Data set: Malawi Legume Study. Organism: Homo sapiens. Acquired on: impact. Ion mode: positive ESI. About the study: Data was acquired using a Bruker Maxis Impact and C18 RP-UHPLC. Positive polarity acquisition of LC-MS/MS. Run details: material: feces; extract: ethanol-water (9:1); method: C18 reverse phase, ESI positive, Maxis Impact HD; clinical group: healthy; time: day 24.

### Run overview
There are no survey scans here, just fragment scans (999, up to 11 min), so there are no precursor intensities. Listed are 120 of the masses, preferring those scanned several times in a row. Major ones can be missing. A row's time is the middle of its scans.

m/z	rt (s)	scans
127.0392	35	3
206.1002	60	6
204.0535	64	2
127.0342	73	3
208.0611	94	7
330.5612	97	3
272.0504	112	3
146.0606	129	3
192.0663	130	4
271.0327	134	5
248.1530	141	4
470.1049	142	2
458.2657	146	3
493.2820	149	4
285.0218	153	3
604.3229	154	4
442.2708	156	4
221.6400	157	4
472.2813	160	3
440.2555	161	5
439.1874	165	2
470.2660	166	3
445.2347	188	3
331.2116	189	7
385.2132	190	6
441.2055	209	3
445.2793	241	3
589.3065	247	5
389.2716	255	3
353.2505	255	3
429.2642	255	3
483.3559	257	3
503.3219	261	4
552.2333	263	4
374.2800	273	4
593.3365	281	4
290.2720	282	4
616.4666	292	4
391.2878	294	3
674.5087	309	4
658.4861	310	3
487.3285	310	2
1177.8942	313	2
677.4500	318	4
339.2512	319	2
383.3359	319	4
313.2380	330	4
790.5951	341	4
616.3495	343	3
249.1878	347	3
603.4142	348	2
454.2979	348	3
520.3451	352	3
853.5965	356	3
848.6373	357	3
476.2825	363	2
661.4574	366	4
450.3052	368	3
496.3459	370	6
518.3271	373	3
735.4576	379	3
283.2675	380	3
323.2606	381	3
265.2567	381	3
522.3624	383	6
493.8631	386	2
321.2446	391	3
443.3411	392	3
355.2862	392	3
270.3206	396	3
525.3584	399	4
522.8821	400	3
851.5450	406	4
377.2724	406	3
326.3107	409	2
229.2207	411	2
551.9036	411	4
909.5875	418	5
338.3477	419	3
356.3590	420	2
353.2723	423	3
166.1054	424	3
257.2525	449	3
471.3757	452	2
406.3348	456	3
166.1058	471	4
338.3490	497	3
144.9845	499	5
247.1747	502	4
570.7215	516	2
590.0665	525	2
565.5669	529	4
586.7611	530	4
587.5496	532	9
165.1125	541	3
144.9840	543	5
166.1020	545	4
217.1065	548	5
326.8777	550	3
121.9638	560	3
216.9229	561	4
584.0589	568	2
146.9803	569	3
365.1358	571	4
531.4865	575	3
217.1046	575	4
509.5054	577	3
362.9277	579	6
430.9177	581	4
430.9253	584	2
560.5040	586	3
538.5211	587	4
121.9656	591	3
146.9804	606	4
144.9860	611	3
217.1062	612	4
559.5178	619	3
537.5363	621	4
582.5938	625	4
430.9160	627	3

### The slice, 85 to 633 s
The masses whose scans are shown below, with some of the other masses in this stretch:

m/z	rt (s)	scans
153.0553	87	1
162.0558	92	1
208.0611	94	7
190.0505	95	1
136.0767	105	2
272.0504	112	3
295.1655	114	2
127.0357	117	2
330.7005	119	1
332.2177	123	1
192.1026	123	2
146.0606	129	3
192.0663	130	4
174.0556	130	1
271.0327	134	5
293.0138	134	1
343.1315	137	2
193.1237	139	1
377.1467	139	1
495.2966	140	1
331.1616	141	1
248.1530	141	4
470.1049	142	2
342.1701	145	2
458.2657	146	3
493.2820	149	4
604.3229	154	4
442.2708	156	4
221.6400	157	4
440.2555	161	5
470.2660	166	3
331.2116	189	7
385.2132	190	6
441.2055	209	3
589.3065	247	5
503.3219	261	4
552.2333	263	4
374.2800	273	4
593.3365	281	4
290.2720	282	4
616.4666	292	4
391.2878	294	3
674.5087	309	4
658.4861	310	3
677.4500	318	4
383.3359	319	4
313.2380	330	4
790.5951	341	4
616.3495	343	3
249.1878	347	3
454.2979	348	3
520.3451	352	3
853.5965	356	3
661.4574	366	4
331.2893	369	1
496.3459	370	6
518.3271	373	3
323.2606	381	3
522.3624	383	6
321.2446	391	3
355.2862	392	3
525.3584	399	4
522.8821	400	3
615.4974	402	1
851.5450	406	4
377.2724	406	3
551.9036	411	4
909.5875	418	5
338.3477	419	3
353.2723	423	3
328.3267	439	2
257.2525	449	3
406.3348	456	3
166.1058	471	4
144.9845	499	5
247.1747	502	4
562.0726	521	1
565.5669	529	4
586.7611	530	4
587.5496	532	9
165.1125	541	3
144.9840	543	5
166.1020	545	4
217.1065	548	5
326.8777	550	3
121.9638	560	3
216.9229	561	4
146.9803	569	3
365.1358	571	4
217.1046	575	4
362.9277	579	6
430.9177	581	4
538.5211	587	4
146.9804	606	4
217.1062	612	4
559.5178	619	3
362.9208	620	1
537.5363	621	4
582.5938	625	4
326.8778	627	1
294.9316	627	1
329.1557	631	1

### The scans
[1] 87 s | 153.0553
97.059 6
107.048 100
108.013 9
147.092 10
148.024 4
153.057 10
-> C8H9O3+; most likely C8H8O3 as [M+H]+. No structure assigned. (p = 0.88).
Structure candidates for C8H8O3 [M+H]+, most likely first:
  0.26 Phenoxyacetic acid, O=C(O)COc1ccccc1
  0.06 4-hydroxyphenylacetic acid, O=C(O)Cc1ccc(O)cc1
  0.05 3-Hydroxyphenylacetic acid, O=C(O)Cc1cccc(O)c1
  0.63 other
Peak formulas, by exact mass:
  m/z 107.048 C7H7O+ (loss of CH2O2)

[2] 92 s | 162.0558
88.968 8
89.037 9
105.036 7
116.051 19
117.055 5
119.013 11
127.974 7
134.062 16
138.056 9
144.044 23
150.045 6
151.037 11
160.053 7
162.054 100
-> Composition C9H8NO2+; not identified further. This scan alone may not settle the call.

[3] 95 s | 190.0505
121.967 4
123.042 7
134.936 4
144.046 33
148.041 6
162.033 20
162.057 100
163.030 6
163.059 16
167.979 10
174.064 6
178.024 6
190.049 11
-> Composition C10H8NO3+; not identified further. This scan alone may not settle the call.

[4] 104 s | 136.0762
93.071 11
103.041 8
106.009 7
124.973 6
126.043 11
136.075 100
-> Composition C8H10NO+; not identified further.

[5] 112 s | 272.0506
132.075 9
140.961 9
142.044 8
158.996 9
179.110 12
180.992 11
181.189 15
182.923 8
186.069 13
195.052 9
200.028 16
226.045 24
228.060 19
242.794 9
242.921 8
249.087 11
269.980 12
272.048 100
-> Ranked ion formulas (unconfirmed): C12H15ClNO2S+, score 0.11. Precursor loses CO2 to 228.060, CH2O2 to 226.045.

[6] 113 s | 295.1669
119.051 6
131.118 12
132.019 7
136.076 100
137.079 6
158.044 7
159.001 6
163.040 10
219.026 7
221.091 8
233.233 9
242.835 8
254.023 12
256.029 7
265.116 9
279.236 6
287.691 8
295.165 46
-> C15H23N2O4+; most likely C15H22N2O4 as [M+H]+. No structure assigned. (p = 0.79). Likely class: Carboxylic acids and derivatives.
Peak formulas, by exact mass:
  m/z 295.165 C15H23N2O4+ precursor
  m/z 265.116 C13H17N2O4+ (loss of C2H6)
  m/z 221.091 C11H13N2O3+ (loss of C4H10O)
  m/z 163.040 C9H7O3+ (loss of C6H16N2O)
  m/z 158.044 C6H8NO4+ (loss of C9H15N)
  m/z 136.076 C8H10NO+ (loss of C7H13NO3)
  m/z 131.118 C6H15N2O+ (loss of C9H8O3)

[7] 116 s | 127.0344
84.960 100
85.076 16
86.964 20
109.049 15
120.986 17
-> No annotation.

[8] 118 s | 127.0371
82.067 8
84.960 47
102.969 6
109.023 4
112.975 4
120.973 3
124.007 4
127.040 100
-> Reads as inorganic or metal-containing ion. (p = 0.80)

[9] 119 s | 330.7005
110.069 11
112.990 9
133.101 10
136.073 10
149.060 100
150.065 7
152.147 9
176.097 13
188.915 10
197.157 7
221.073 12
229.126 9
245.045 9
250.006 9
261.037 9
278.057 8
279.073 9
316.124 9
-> Unknown.

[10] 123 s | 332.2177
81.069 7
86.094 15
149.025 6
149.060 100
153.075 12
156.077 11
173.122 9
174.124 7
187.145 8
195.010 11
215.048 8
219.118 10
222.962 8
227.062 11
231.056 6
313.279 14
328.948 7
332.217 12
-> [M+H]+ of C15H29N3O5; a weak lead is Marimastat, CNC(=O)C(NC(=O)C(CC(C)C)C(O)C(=O)NO)C(C)(C)C or something close to it. (p = 0.55).
Structure candidates for C15H29N3O5 [M+H]+, most likely first:
  0.33 Marimastat, CNC(=O)C(NC(=O)C(CC(C)C)C(O)C(=O)NO)C(C)(C)C
  0.67 other
Peak formulas, by exact mass:
  m/z 332.217 C15H30N3O5+ precursor
  m/z 187.145 C9H19N2O2+ (loss of C6H11NO3)
  m/z 174.124 C7H16N3O2+ (loss of C8H14O3)
  m/z 156.077 C6H10N3O2+ (loss of C9H20O3)
  m/z 153.075 C5H13O5+ (loss of C10H17N3)
  m/z 149.060 C9H9O2+
  m/z 81.069 C6H9+

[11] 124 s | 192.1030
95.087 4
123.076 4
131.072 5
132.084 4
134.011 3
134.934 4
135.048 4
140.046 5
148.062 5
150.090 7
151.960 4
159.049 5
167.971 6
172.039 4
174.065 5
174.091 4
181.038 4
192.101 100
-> Ion formula probably C11H14NO2+.

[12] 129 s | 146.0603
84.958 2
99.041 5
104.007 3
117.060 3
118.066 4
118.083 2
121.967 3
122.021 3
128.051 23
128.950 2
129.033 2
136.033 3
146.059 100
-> Composition C9H8NO+; not identified further. Possibly formed in the source.

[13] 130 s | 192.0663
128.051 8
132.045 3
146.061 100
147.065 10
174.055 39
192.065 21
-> [M+H]+ of C10H9NO3, probably (2-oxo-2,3-dihydro-1H-indol-3-yl)acetic acid, O=C(O)CC1C(O)=Nc2ccccc21. (p = 0.78). Likely class: Indoles and derivatives.
Structure candidates for C10H9NO3 [M+H]+, most likely first:
  0.78 (2-oxo-2,3-dihydro-1H-indol-3-yl)acetic acid, O=C(O)CC1C(O)=Nc2ccccc21
  0.03 4-hydroxy-1,2-dihydroquinoline-2-carboxylic acid, O=C(O)C1C=C(O)c2ccccc2N1
  0.19 other
Peak formulas, by exact mass:
  m/z 192.065 C10H10NO3+ precursor
  m/z 174.055 C10H8NO2+ (loss of H2O)
  m/z 146.061 C9H8NO+ (loss of CH2O2)

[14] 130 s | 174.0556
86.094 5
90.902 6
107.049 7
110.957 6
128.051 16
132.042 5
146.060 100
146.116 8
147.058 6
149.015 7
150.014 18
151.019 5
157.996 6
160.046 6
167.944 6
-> Elutes with scan 13, and together they fit one molecule, C10H9NO3, as [M+H]+ there and [M+H-H2O]+ here. That would make the ion C10H8NO2+.
Structure candidates, most likely first:
  0.08 N-Phenylmaleimide, O=C1C=CC(=O)N1c1ccccc1 as [M+H]+
  0.05 (2-oxo-2,3-dihydro-1H-indol-3-yl)acetic acid, O=C(O)CC1C(O)=Nc2ccccc21 as [M+H-H2O]+
  0.87 other
Peak formulas, by exact mass:
  m/z 146.060 C9H8NO+ (loss of CO)
  m/z 107.049 C7H7O+ (loss of C3HNO)

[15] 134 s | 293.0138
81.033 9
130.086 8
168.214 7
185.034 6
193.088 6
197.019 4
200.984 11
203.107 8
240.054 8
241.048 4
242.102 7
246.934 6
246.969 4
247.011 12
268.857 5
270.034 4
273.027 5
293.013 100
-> Ion formula probably C9H10N4NaO2S2+. This scan alone may not settle the call.

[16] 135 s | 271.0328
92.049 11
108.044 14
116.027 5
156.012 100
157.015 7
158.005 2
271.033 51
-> Neutral formula C9H10N4O2S2 ([M+H]+); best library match sulfamethizole, SMILES Cc1nnc(NS(=O)(=O)c2ccc(N)cc2)s1. Belongs to Benzene and substituted derivatives.
Peak formulas, by exact mass:
  m/z 271.033 C9H11N4O2S2+ precursor
  m/z 156.012 C6H6NO2S+ (loss of C3H5N3S)
  m/z 116.027 C3H6N3S+ (loss of C6H5NO2S)
  m/z 108.044 C6H6NO+ (loss of C3H5N3OS2)
  m/z 92.049 C6H6N+ (loss of C3H5N3O2S2)

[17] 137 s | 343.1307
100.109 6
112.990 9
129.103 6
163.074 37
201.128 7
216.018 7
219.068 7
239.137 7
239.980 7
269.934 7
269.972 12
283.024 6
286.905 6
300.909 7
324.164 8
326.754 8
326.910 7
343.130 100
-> Ion formula probably C18H19N2O5+. This scan alone may not settle the call.

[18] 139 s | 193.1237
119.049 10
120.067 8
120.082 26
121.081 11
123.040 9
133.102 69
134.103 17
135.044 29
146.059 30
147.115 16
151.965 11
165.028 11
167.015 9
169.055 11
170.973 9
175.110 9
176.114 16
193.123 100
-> Precursor loses C2H4O2 to 133.102. By mass alone: 133.102 C10H13+, 120.082 C8H10N+. Often a marker: 120.082 (phenylalanine immonium); isomers are possible.

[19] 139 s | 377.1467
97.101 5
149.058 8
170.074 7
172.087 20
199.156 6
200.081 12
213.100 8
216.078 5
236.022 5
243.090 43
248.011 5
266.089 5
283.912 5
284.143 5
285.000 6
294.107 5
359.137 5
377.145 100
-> [M+H]+ of C17H20N4O6, probably Riboflavin, Cc1cc2nc3c(=O)[nH]c(=O)nc-3n(CC(O)C(O)C(O)CO)c2cc1C. (p = 0.80).
Structure candidates for C17H20N4O6 [M+H]+, most likely first:
  0.80 Riboflavin, Cc1cc2nc3c(=O)[nH]c(=O)nc-3n(CC(O)C(O)C(O)CO)c2cc1C
  0.09 Cc1cc2nc3[nH]c(=O)n(CC(O)C(O)C(O)CO)c(=O)c3nc2cc1C
  0.04 Cc1ccc2c(nc3c(=O)[nH]c(=O)nc-3n2CC(O)C(O)C(O)CO)c1C
  0.07 other
Peak formulas, by exact mass:
  m/z 377.145 C17H21N4O6+ precursor
  m/z 359.137 C17H19N4O5+ (loss of H2O)
  m/z 294.107 C13H16N3O5+ (loss of C4H5NO)
  m/z 216.078 C11H10N3O2+ (loss of C6H11NO4)
  m/z 200.081 C11H10N3O+ (loss of C6H11NO5)
  m/z 172.087 C10H10N3+
  m/z 97.101 C7H13+

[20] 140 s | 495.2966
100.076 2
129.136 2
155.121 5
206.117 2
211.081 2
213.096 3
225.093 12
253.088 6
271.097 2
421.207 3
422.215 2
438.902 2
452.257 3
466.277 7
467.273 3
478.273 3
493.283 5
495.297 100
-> Ion formula probably C28H39N4O4+. This scan alone may not settle the call.

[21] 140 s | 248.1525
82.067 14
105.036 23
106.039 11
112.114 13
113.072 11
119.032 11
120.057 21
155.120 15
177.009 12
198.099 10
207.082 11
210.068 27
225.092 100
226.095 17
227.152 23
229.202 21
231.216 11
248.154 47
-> By mass alone: 113.072 C5H9N2O+.

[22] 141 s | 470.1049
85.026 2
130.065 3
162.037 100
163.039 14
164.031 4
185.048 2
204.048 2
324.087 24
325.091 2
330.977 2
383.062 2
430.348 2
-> Ranked ion formulas (unconfirmed): C21H21NNaO10+, score 0.22.

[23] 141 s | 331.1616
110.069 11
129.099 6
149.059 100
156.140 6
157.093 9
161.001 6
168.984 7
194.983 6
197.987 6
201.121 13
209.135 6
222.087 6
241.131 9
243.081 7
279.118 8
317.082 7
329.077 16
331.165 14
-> Ion formula probably C16H24N2NaO4+. This scan alone may not settle the call. (p = 0.69).
Peak formulas, by exact mass:
  m/z 331.165 C16H24N2NaO4+ precursor
  m/z 241.131 C13H18N2NaO+ (loss of C3H6O3)
  m/z 201.121 C7H18N2NaO3+ (loss of C9H6O)
  m/z 149.059 C9H9O2+ (loss of C7H15N2NaO2)

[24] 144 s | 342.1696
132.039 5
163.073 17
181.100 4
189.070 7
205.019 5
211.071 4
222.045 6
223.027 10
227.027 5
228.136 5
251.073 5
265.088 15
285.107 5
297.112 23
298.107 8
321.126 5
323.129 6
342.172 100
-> Ion formula probably C20H24NO4+.

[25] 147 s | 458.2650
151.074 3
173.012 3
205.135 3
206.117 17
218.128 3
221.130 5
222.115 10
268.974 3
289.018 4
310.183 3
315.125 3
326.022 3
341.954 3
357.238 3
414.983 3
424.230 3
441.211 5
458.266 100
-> Composition C25H36N3O5+; not identified further. This scan alone may not settle the call.

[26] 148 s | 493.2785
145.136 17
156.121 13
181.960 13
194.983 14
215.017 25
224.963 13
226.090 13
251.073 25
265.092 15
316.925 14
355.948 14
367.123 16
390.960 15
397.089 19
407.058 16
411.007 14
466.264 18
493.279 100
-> Ion formula probably C28H37N4O4+. This scan alone may not settle the call. Much of the strong signal is not assigned to this ion.

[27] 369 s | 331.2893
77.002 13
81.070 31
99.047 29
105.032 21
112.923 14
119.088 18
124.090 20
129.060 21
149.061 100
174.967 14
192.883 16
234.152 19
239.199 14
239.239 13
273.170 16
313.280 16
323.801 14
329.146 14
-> Precursor loses H2O to 313.280. By mass alone: 81.070 C6H9+.

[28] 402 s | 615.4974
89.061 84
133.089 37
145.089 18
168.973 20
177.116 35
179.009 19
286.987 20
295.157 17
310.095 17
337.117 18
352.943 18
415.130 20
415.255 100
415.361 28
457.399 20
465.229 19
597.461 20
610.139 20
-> Ion formula probably C37H68NaO5+. This spectrum alone may not be enough to confirm it. Much of the strong signal is not assigned to this ion.

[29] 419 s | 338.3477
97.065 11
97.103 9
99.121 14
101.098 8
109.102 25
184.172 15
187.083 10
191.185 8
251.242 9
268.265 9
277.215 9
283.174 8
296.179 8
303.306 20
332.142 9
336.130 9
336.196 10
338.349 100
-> By mass alone: 109.102 C8H13+.

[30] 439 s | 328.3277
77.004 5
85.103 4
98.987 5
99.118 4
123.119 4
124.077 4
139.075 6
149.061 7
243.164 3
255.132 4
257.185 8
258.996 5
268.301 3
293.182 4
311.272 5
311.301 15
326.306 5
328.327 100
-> Precursor loses NH3 to 311.301. By mass alone: 124.077 C7H10NO+.

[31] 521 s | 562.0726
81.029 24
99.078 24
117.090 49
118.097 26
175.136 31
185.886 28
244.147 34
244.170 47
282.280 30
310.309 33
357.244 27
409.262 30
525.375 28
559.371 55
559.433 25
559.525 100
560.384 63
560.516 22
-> By mass alone: 118.097 C4H12N3O+.

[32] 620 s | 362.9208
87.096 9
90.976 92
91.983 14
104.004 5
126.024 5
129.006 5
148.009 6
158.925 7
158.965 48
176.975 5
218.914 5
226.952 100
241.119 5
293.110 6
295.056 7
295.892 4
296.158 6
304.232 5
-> Reads as inorganic or metal-containing ion. (p = 0.80)

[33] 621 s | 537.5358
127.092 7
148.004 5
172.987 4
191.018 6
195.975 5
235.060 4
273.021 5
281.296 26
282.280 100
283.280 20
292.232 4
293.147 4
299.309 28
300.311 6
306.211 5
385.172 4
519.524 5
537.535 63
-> [M+H]+ of C34H68N2O2; a weak lead is N-[2-(hexadecanoylamino)ethyl]hexadecanamide, CCCCCCCCCCCCCCCC(=O)NCCNC(=O)CCCCCCCCCCCCCCC or something close to it. (p = 0.53). Likely class: Fatty Acyls. This scan alone may not settle the call.
Peak formulas, by exact mass:
  m/z 537.535 C34H69N2O2+ precursor
  m/z 519.524 C34H67N2O+ (loss of H2O)
  m/z 282.280 C18H36NO+
  m/z 281.296 C18H37N2+

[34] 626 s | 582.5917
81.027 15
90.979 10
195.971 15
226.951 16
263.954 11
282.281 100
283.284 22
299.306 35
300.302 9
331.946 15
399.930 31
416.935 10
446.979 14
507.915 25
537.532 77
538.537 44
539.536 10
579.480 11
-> Ion formula probably C36H76N3O2+. This scan alone may not settle the call.

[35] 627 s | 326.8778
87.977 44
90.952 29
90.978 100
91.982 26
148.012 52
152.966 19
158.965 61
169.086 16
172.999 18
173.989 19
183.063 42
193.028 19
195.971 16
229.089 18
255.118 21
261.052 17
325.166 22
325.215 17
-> Probably not a sample metabolite as such: salt cluster ion, C2H4O4Cl2F3Na3K+. This scan alone may not settle the call. (p = 0.93)

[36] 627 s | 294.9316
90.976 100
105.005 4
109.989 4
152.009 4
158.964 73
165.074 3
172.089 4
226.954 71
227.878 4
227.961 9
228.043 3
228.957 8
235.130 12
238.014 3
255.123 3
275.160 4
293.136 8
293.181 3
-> Reads as inorganic or metal-containing ion. (p = 0.80)

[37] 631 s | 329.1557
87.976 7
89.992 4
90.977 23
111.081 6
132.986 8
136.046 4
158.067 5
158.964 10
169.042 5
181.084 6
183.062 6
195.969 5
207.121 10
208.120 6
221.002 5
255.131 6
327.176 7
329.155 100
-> By mass alone: 111.081 C7H11O+.

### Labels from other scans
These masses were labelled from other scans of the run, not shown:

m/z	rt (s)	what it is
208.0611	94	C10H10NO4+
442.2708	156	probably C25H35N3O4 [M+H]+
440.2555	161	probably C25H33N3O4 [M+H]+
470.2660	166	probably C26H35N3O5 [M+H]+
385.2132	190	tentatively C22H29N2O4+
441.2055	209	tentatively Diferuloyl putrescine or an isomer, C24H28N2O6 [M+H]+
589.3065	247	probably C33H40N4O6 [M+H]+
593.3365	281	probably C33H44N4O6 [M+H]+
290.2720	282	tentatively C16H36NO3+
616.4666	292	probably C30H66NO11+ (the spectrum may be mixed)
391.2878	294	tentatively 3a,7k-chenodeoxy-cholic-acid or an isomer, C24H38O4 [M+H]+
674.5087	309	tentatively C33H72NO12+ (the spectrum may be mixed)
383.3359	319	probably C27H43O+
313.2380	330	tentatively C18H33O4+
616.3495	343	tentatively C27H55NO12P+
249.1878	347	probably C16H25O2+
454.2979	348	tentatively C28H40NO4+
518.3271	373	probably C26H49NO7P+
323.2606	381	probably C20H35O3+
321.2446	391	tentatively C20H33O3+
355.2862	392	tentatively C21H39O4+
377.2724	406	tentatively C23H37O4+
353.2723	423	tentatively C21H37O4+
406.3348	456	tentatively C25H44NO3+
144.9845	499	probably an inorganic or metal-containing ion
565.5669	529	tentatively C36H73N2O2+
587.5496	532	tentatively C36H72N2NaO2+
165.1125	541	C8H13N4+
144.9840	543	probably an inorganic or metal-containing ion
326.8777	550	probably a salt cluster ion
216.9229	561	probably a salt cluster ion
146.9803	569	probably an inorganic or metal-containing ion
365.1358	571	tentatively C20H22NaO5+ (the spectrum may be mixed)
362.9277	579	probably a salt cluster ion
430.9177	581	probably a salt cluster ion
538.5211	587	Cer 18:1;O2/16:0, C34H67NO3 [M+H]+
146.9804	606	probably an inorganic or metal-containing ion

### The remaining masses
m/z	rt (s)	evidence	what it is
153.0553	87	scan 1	probably C8H8O3 [M+H]+
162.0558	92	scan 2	probably C9H8NO2+
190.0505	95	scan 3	probably C10H8NO3+
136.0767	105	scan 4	probably C8H10NO+
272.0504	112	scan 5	unknown
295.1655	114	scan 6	probably C15H22N2O4 [M+H]+
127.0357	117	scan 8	probably an inorganic or metal-containing ion
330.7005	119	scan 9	unknown
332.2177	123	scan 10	tentatively Marimastat or an isomer, C15H29N3O5 [M+H]+
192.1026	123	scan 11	tentatively C11H14NO2+
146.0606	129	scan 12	probably C9H8NO+
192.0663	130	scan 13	likely (2-oxo-2,3-dihydro-1H-indol-3-yl)acetic acid, C10H9NO3 [M+H]+
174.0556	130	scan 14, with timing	probably [M+H-H2O]+ of the molecule that gives 192.0663 (likely (2-oxo-2,3-dihydro-1H-indol-3-yl)acetic acid)
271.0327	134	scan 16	putatively sulfamethizole, C9H10N4O2S2 [M+H]+, often an added standard
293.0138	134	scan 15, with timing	probably [M+Na]+ of the molecule that gives 271.0327 (putatively sulfamethizole), often an added standard
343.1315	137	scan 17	tentatively C18H19N2O5+
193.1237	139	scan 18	unknown
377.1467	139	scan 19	likely Riboflavin, C17H20N4O6 [M+H]+
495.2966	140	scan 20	tentatively C28H39N4O4+
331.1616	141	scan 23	tentatively C16H24N2NaO4+
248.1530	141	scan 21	unknown
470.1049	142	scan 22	unknown
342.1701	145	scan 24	tentatively C20H24NO4+
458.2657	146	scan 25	probably C25H36N3O5+
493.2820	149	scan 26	tentatively C28H37N4O4+ (the spectrum may be mixed)
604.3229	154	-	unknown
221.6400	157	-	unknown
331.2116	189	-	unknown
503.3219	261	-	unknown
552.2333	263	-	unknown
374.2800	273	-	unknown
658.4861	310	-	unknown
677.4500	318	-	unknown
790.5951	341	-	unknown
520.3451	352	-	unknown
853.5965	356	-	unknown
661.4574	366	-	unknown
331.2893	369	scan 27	unknown
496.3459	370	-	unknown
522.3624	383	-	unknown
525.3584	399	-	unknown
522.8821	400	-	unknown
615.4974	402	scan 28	tentatively C37H68NaO5+ (the spectrum may be mixed)
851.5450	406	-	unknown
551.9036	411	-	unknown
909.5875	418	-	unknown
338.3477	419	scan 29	unknown
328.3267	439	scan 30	unknown
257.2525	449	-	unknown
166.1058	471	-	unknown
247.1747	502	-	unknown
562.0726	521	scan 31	unknown
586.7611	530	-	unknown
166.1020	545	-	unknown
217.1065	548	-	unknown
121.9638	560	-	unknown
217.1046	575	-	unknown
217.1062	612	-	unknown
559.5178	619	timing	probably [M+Na]+ of the molecule that gives 537.5363 (tentatively N-[2-(hexadecanoylamino)ethyl]hexadecanamide or an isomer), usually a lab contaminant
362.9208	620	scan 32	probably an inorganic or metal-containing ion
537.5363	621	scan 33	tentatively N-[2-(hexadecanoylamino)ethyl]hexadecanamide or an isomer, C34H68N2O2 [M+H]+, usually a lab contaminant
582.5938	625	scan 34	tentatively C36H76N3O2+
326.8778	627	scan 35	probably a salt cluster ion
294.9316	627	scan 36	probably an inorganic or metal-containing ion
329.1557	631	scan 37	unknown

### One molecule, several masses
- At 130 s, 2 masses probably come from one molecule, likely (2-oxo-2,3-dihydro-1H-indol-3-yl)acetic acid (C10H9NO3): 192.0663 [M+H]+ and 174.0556 [M+H-H2O]+.
- At 134 s, 2 masses probably come from one molecule, putatively sulfamethizole (C9H10N4O2S2), often an added standard: 271.0327 [M+H]+ and 293.0138 [M+Na]+.
- At 621 s, 2 masses probably come from one molecule, tentatively N-[2-(hexadecanoylamino)ethyl]hexadecanamide or an isomer (C34H68N2O2), usually a lab contaminant: 537.5363 [M+H]+ and 559.5178 [M+Na]+.